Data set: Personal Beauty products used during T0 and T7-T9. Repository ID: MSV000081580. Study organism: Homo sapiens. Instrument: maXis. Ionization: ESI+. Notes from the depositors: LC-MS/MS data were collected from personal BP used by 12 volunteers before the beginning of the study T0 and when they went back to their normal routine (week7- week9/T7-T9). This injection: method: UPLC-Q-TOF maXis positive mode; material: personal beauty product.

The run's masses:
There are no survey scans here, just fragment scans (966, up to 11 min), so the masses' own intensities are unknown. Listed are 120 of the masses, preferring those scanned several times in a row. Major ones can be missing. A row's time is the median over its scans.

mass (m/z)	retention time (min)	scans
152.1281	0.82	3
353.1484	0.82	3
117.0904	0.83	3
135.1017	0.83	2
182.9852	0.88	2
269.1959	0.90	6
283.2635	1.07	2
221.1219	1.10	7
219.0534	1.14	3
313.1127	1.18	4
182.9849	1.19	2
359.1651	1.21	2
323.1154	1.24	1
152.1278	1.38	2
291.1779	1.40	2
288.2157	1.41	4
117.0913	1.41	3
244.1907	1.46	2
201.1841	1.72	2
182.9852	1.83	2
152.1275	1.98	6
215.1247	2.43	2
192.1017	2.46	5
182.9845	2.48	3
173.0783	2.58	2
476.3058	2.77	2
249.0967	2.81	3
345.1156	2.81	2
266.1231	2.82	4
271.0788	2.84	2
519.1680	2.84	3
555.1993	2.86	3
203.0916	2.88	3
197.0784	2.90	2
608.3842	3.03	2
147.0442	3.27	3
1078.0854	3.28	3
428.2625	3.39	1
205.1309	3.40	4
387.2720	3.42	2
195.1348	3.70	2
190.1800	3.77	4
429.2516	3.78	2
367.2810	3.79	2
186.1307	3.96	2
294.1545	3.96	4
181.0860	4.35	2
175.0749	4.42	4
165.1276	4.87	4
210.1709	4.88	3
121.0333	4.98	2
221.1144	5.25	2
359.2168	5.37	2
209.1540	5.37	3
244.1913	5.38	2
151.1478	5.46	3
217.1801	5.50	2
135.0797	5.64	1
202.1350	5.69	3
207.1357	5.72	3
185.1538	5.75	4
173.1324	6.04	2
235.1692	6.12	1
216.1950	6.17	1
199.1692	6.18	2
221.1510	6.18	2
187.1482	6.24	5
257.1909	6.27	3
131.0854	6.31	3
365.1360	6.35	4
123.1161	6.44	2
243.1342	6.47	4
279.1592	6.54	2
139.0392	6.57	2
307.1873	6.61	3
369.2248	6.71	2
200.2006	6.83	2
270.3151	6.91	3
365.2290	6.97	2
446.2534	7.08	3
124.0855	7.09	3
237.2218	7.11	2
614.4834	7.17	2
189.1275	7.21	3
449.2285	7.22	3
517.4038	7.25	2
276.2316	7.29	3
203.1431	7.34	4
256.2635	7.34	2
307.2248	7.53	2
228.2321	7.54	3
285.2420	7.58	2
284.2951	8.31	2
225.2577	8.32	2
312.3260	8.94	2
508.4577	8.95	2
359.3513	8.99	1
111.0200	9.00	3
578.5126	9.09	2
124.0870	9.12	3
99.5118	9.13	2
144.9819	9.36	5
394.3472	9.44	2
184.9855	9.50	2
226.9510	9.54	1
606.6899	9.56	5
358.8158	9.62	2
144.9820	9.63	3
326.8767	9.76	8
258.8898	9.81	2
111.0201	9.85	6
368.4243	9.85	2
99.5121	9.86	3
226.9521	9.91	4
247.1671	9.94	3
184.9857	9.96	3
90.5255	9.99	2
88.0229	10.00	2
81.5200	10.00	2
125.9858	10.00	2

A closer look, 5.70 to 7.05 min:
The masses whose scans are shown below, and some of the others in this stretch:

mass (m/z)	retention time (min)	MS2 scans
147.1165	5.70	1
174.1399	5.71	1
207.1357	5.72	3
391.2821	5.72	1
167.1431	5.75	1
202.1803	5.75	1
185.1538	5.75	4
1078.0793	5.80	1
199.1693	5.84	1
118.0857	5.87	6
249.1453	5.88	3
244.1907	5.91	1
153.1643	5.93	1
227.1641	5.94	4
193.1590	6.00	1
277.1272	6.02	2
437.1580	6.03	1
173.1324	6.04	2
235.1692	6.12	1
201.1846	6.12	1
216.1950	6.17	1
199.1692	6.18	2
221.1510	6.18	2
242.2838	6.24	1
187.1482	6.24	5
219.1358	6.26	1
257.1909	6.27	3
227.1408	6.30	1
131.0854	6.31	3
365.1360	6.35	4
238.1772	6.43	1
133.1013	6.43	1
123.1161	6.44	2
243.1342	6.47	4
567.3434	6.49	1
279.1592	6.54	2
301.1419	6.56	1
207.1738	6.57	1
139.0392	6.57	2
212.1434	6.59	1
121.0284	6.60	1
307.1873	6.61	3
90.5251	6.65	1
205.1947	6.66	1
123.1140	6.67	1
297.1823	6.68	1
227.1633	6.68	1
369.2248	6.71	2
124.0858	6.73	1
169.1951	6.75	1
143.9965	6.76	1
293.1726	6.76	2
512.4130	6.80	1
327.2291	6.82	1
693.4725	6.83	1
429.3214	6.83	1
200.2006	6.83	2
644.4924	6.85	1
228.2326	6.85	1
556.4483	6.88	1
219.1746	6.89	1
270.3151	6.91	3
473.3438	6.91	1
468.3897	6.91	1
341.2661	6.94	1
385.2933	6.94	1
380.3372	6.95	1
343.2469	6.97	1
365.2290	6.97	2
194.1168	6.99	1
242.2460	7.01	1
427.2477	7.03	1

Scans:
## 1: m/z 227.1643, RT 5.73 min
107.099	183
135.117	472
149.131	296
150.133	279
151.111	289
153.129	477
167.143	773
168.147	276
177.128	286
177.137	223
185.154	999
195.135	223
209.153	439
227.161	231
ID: Composition C13H23O3+; not identified further.
Ranked candidates for C13H22O3 [M+H]+:
- Methyl dihydrojasmonate, CCCCCC1C(=O)CCC1CC(=O)OC: 0.18
- methyl 2-[2-(3-methylbutyl)-3-oxocyclopentyl]acetate, COC(=O)CC1CCC(=O)C1CCC(C)C: 0.04
- other: 0.78

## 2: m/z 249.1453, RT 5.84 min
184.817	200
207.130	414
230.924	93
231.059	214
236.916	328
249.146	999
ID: Composition C13H22NaO3+; not identified further. Another ion of the same compound would help confirm this.

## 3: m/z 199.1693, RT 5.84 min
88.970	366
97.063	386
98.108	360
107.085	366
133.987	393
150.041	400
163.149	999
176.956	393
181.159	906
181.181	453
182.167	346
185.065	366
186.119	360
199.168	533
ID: C12H23O2+; most likely C12H22O2 as [M+H]+. No structure assigned. Much of the strong signal is not assigned to this ion.

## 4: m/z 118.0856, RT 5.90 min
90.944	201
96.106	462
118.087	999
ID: Composition C5H12NO2+; not identified further. This scan alone may not settle the call.

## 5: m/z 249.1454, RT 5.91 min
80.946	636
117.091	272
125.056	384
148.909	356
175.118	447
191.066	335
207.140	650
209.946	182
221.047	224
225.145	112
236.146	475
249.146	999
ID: Composition C13H22NaO3+; not identified further. Another ion of the same compound would help confirm this.

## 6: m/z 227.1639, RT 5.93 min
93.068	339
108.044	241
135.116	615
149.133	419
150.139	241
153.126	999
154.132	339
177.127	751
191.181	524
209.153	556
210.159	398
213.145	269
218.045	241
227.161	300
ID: Composition C13H23O3+; not identified further.

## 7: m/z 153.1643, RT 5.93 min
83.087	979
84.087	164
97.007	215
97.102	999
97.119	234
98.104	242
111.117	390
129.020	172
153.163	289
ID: Assigned product ions: 111.117 C8H15+, 97.102 C7H13+. Best ion formula, uncertain: C11H21+.

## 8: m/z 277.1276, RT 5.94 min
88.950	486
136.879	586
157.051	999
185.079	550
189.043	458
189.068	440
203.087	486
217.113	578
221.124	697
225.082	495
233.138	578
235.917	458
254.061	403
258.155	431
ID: Best ion formula, uncertain: C12H21O7+. Much of the strong signal is not assigned to this ion.

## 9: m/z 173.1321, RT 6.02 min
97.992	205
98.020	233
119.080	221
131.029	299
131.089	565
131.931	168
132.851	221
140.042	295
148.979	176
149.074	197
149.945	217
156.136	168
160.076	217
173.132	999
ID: Best ion formula, uncertain: C13H17+. This scan alone may not settle the call. Much of the strong signal is not assigned to this ion.

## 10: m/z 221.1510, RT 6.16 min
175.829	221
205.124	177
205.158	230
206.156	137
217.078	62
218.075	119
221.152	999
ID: Composition C12H22NaO2+; not identified further. Another ion of the same compound would help confirm this.

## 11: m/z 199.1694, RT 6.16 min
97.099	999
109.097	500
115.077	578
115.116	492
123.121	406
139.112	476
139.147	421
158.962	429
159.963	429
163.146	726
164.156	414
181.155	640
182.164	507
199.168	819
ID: Assigned ions: 139.147 C10H19+, 139.112 C9H15O+. C12H23O2+; most likely C12H22O2 as [M+H]+. No structure assigned. Much of the strong signal is not assigned to this ion.

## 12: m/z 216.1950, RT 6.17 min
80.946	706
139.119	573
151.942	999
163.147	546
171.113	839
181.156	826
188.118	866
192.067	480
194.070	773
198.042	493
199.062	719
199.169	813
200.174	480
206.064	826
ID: Comes out with scan 11, and together they fit one molecule, C12H22O2, as [M+H]+ there and [M+NH4]+ here. So this ion is probably C12H26NO2+.

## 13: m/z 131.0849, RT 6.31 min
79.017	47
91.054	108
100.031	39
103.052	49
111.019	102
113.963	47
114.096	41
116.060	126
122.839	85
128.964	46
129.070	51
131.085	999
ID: Best ion formula, uncertain: C10H11+. This scan alone may not settle the call.

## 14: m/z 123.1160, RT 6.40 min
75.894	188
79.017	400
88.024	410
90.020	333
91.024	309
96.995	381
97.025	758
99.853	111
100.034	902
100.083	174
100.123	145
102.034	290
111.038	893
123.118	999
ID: Best ion formula, uncertain: C9H15+. This scan alone may not settle the call. Much of the strong signal is not assigned to this ion.

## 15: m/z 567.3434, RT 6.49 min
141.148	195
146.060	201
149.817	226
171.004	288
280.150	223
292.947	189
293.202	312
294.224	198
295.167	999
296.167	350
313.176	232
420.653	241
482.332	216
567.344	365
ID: Best ion formula, uncertain: C36H48NaO4+. Another ion of the same compound would help confirm this. Much of the strong signal is not assigned to this ion.

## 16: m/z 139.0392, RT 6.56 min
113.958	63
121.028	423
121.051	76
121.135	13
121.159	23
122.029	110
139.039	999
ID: C7H7O3+; most likely C7H6O3 as [M+H]+. No structure assigned.
Ranked candidates for C7H6O3 [M+H]+:
- Salicylic acid, O=C(O)c1ccccc1O: 0.16
- 4-Hydroxybenzoic acid, O=C(O)c1ccc(O)cc1: 0.10
- other: 0.74

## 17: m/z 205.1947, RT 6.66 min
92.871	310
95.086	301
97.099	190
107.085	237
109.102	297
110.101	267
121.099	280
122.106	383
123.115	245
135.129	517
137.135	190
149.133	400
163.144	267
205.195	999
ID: Composition C15H25+; not identified further.

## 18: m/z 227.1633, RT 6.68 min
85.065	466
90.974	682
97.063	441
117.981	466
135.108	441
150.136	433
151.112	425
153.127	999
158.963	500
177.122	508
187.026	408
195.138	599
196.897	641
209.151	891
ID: Tentatively Methyl dihydrojasmonate, CCCCCC1C(=O)CCC1CC(=O)OC or a related isomer (C13H22O3, [M+H]+). Much of the strong signal is not assigned to this ion.

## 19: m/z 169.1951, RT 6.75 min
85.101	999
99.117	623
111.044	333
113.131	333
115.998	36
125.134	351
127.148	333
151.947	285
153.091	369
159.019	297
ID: Fragments: 127.148 C9H19+, 99.117 C7H15+, 85.101 C6H13+. Composition C12H25+; not identified further.

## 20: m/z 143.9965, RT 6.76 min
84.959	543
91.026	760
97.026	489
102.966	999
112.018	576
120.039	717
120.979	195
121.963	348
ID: Reads as inorganic or metal-containing ion. This scan alone may not settle the call.

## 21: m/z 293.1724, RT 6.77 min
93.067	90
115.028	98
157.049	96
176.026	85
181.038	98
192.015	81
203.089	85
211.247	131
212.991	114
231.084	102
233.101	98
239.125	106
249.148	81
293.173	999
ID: Best ion formula, uncertain: C15H26NaO4+. Another ion of the same compound would help confirm this.

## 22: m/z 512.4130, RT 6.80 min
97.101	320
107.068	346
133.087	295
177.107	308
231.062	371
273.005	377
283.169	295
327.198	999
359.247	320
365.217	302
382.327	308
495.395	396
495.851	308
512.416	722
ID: Best ion formula, uncertain: C26H58NO8+. This scan alone may not settle the call. Much of the strong signal is not assigned to this ion.

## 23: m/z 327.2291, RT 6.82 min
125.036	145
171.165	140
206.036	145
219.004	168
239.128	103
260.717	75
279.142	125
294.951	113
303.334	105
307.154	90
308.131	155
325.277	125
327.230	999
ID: Best ion formula, uncertain: C20H32NaO2+. Another ion of the same compound would help confirm this.

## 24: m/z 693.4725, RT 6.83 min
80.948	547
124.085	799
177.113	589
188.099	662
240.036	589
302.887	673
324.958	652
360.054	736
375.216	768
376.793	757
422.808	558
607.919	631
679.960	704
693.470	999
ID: Best ion formula, uncertain: C34H70NaO12+. Another ion of the same compound would help confirm this. Much of the strong signal is not assigned to this ion.

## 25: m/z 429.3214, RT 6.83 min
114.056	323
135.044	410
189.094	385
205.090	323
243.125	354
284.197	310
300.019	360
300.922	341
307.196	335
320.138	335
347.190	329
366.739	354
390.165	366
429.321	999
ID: Best ion formula, uncertain: C22H46NaO6+. Another ion of the same compound would help confirm this. Much of the strong signal is not assigned to this ion.

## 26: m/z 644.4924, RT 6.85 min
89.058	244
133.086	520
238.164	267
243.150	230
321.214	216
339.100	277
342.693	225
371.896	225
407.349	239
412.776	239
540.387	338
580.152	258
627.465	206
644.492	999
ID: Best ion formula, uncertain: C32H70NO11+. This scan alone may not settle the call. Much of the strong signal is not assigned to this ion.

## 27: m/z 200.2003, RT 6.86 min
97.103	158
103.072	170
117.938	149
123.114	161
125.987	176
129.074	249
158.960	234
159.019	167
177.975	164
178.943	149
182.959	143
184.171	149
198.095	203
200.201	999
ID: Best ion formula, uncertain: C12H26NO+. This scan alone may not settle the call. Much of the strong signal is not assigned to this ion.

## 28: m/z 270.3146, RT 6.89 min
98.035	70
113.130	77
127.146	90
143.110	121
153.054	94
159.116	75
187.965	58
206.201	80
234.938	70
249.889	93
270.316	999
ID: Composition C18H40N+; not identified further. This scan alone may not settle the call.

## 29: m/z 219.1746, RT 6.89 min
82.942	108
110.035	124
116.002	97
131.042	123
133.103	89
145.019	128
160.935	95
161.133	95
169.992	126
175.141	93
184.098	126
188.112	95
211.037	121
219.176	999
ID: Best ion formula, uncertain: C15H23O+. This scan alone may not settle the call.

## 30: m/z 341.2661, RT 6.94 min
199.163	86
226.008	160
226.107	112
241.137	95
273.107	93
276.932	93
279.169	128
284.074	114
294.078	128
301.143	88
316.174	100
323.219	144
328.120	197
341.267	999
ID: Best ion formula, uncertain: C18H38NaO4+. Another ion of the same compound would help confirm this.

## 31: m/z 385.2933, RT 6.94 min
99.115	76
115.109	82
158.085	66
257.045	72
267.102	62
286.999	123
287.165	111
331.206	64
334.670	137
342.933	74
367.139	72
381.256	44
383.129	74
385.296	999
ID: Best ion formula, uncertain: C22H41O5+. This scan alone may not settle the call.

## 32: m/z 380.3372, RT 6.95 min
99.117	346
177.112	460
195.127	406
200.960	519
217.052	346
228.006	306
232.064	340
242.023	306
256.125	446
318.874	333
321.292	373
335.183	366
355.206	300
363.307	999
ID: Best ion formula, uncertain: C20H46NO5+. Much of the strong signal is not assigned to this ion.

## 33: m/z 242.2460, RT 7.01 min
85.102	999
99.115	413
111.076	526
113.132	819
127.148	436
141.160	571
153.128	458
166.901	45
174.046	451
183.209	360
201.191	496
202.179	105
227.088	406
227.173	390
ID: Best ion formula, uncertain: C15H32NO+. This scan alone may not settle the call. Much of the strong signal is not assigned to this ion.

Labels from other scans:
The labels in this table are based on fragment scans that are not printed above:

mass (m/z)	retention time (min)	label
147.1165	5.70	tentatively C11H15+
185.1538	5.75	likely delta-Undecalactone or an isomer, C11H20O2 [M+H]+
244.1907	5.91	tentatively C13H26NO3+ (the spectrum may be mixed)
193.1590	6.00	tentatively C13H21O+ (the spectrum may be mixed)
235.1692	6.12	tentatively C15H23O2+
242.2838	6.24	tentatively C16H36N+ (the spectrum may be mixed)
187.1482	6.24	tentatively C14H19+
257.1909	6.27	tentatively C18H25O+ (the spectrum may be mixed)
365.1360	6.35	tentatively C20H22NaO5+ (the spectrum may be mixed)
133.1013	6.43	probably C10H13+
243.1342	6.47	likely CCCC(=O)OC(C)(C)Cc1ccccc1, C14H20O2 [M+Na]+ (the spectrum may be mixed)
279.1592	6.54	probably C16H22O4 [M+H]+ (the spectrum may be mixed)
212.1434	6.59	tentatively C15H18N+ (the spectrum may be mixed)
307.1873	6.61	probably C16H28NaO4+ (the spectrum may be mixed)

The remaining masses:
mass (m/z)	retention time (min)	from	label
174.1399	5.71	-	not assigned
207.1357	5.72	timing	probably [M+Na]+ of the molecule that gives 185.1538 (likely delta-Undecalactone or an isomer)
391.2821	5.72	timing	probably [2M+Na]+ of the molecule that gives 185.1538 (likely delta-Undecalactone or an isomer)
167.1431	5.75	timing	probably [M+H-H2O]+ of the molecule that gives 185.1538 (likely delta-Undecalactone or an isomer)
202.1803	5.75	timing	probably [M+NH4]+ of the molecule that gives 185.1538 (likely delta-Undecalactone or an isomer)
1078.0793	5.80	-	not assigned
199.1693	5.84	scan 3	probably C12H22O2 [M+H]+ (the spectrum may be mixed)
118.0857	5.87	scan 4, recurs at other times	probably C5H12NO2+ (perhaps background, or a peak's tail)
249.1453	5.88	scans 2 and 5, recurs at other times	probably C13H22NaO3+ (perhaps background, or a peak's tail)
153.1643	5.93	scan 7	tentatively C11H21+
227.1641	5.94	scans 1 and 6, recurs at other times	C13H23O3+ (perhaps background, or a peak's tail)
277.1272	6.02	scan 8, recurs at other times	tentatively C12H21O7+ (the spectrum may be mixed) (perhaps background, or a peak's tail)
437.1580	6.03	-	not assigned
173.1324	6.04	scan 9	tentatively C13H17+ (the spectrum may be mixed)
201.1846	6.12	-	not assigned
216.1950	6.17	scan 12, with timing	probably [M+NH4]+ of the molecule that gives 199.1692 (C12H22O2)
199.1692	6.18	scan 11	probably C12H22O2 [M+H]+ (the spectrum may be mixed)
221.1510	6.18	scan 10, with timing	probably [M+Na]+ of the molecule that gives 199.1692 (C12H22O2)
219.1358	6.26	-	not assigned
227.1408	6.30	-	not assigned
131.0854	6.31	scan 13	tentatively C10H11+
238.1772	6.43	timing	probably [M+NH4]+ of the molecule that gives 243.1342 (likely CCCC(=O)OC(C)(C)Cc1ccccc1)
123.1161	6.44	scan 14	tentatively C9H15+ (the spectrum may be mixed)
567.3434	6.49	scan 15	tentatively C36H48NaO4+ (the spectrum may be mixed)
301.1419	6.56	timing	probably [M+Na]+ of the molecule that gives 279.1592 (C16H22O4)
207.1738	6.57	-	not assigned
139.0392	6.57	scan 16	probably C7H6O3 [M+H]+
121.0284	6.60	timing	probably [M+H-H2O]+ of the molecule that gives 139.0392 (C7H6O3)
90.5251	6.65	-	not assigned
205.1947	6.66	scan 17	probably C15H25+
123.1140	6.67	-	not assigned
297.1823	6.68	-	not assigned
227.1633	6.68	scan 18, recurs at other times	tentatively Methyl dihydrojasmonate or an isomer, C13H22O3 [M+H]+ (the spectrum may be mixed) (perhaps background, or a peak's tail)
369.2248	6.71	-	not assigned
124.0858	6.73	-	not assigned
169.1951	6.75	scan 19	probably C12H25+
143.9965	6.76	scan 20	probably an inorganic or metal-containing ion
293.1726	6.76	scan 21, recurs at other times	tentatively C15H26NaO4+ (perhaps background, or a peak's tail)
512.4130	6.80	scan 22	tentatively C26H58NO8+ (the spectrum may be mixed)
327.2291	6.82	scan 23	tentatively C20H32NaO2+
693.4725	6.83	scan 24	tentatively C34H70NaO12+ (the spectrum may be mixed)
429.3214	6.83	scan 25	tentatively C22H46NaO6+ (the spectrum may be mixed)
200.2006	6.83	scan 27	tentatively C12H26NO+ (the spectrum may be mixed)
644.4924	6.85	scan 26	tentatively C32H70NO11+ (the spectrum may be mixed)
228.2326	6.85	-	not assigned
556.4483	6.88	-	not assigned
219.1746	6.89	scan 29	tentatively C15H23O+
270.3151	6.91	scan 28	probably C18H40N+
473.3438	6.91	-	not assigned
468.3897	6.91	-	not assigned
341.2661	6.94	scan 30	tentatively C18H38NaO4+
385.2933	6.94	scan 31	tentatively C22H41O5+
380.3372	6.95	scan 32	tentatively C20H46NO5+ (the spectrum may be mixed)
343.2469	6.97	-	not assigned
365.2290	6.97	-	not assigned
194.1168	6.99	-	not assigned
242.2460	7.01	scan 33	tentatively C15H32NO+ (the spectrum may be mixed)
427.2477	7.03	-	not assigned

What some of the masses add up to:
- At 5.75 min, 5 masses probably come from one molecule, likely delta-Undecalactone or an isomer (C11H20O2): 185.1538 [M+H]+, 207.1357 [M+Na]+, 202.1803 [M+NH4]+, 167.1431 [M+H-H2O]+ and 391.2821 [2M+Na]+.
- At 6.18 min, 3 masses probably come from one molecule, C12H22O2: 199.1692 [M+H]+, 221.1510 [M+Na]+ and 216.1950 [M+NH4]+.
- At 6.47 min, 2 masses probably come from one molecule, likely CCCC(=O)OC(C)(C)Cc1ccccc1 (C14H20O2): 243.1342 [M+Na]+ and 238.1772 [M+NH4]+.
- At 6.54 min, 2 masses probably come from one molecule, C16H22O4: 279.1592 [M+H]+ and 301.1419 [M+Na]+.
- At 6.57 min, 2 masses probably come from one molecule, C7H6O3: 139.0392 [M+H]+ and 121.0284 [M+H-H2O]+.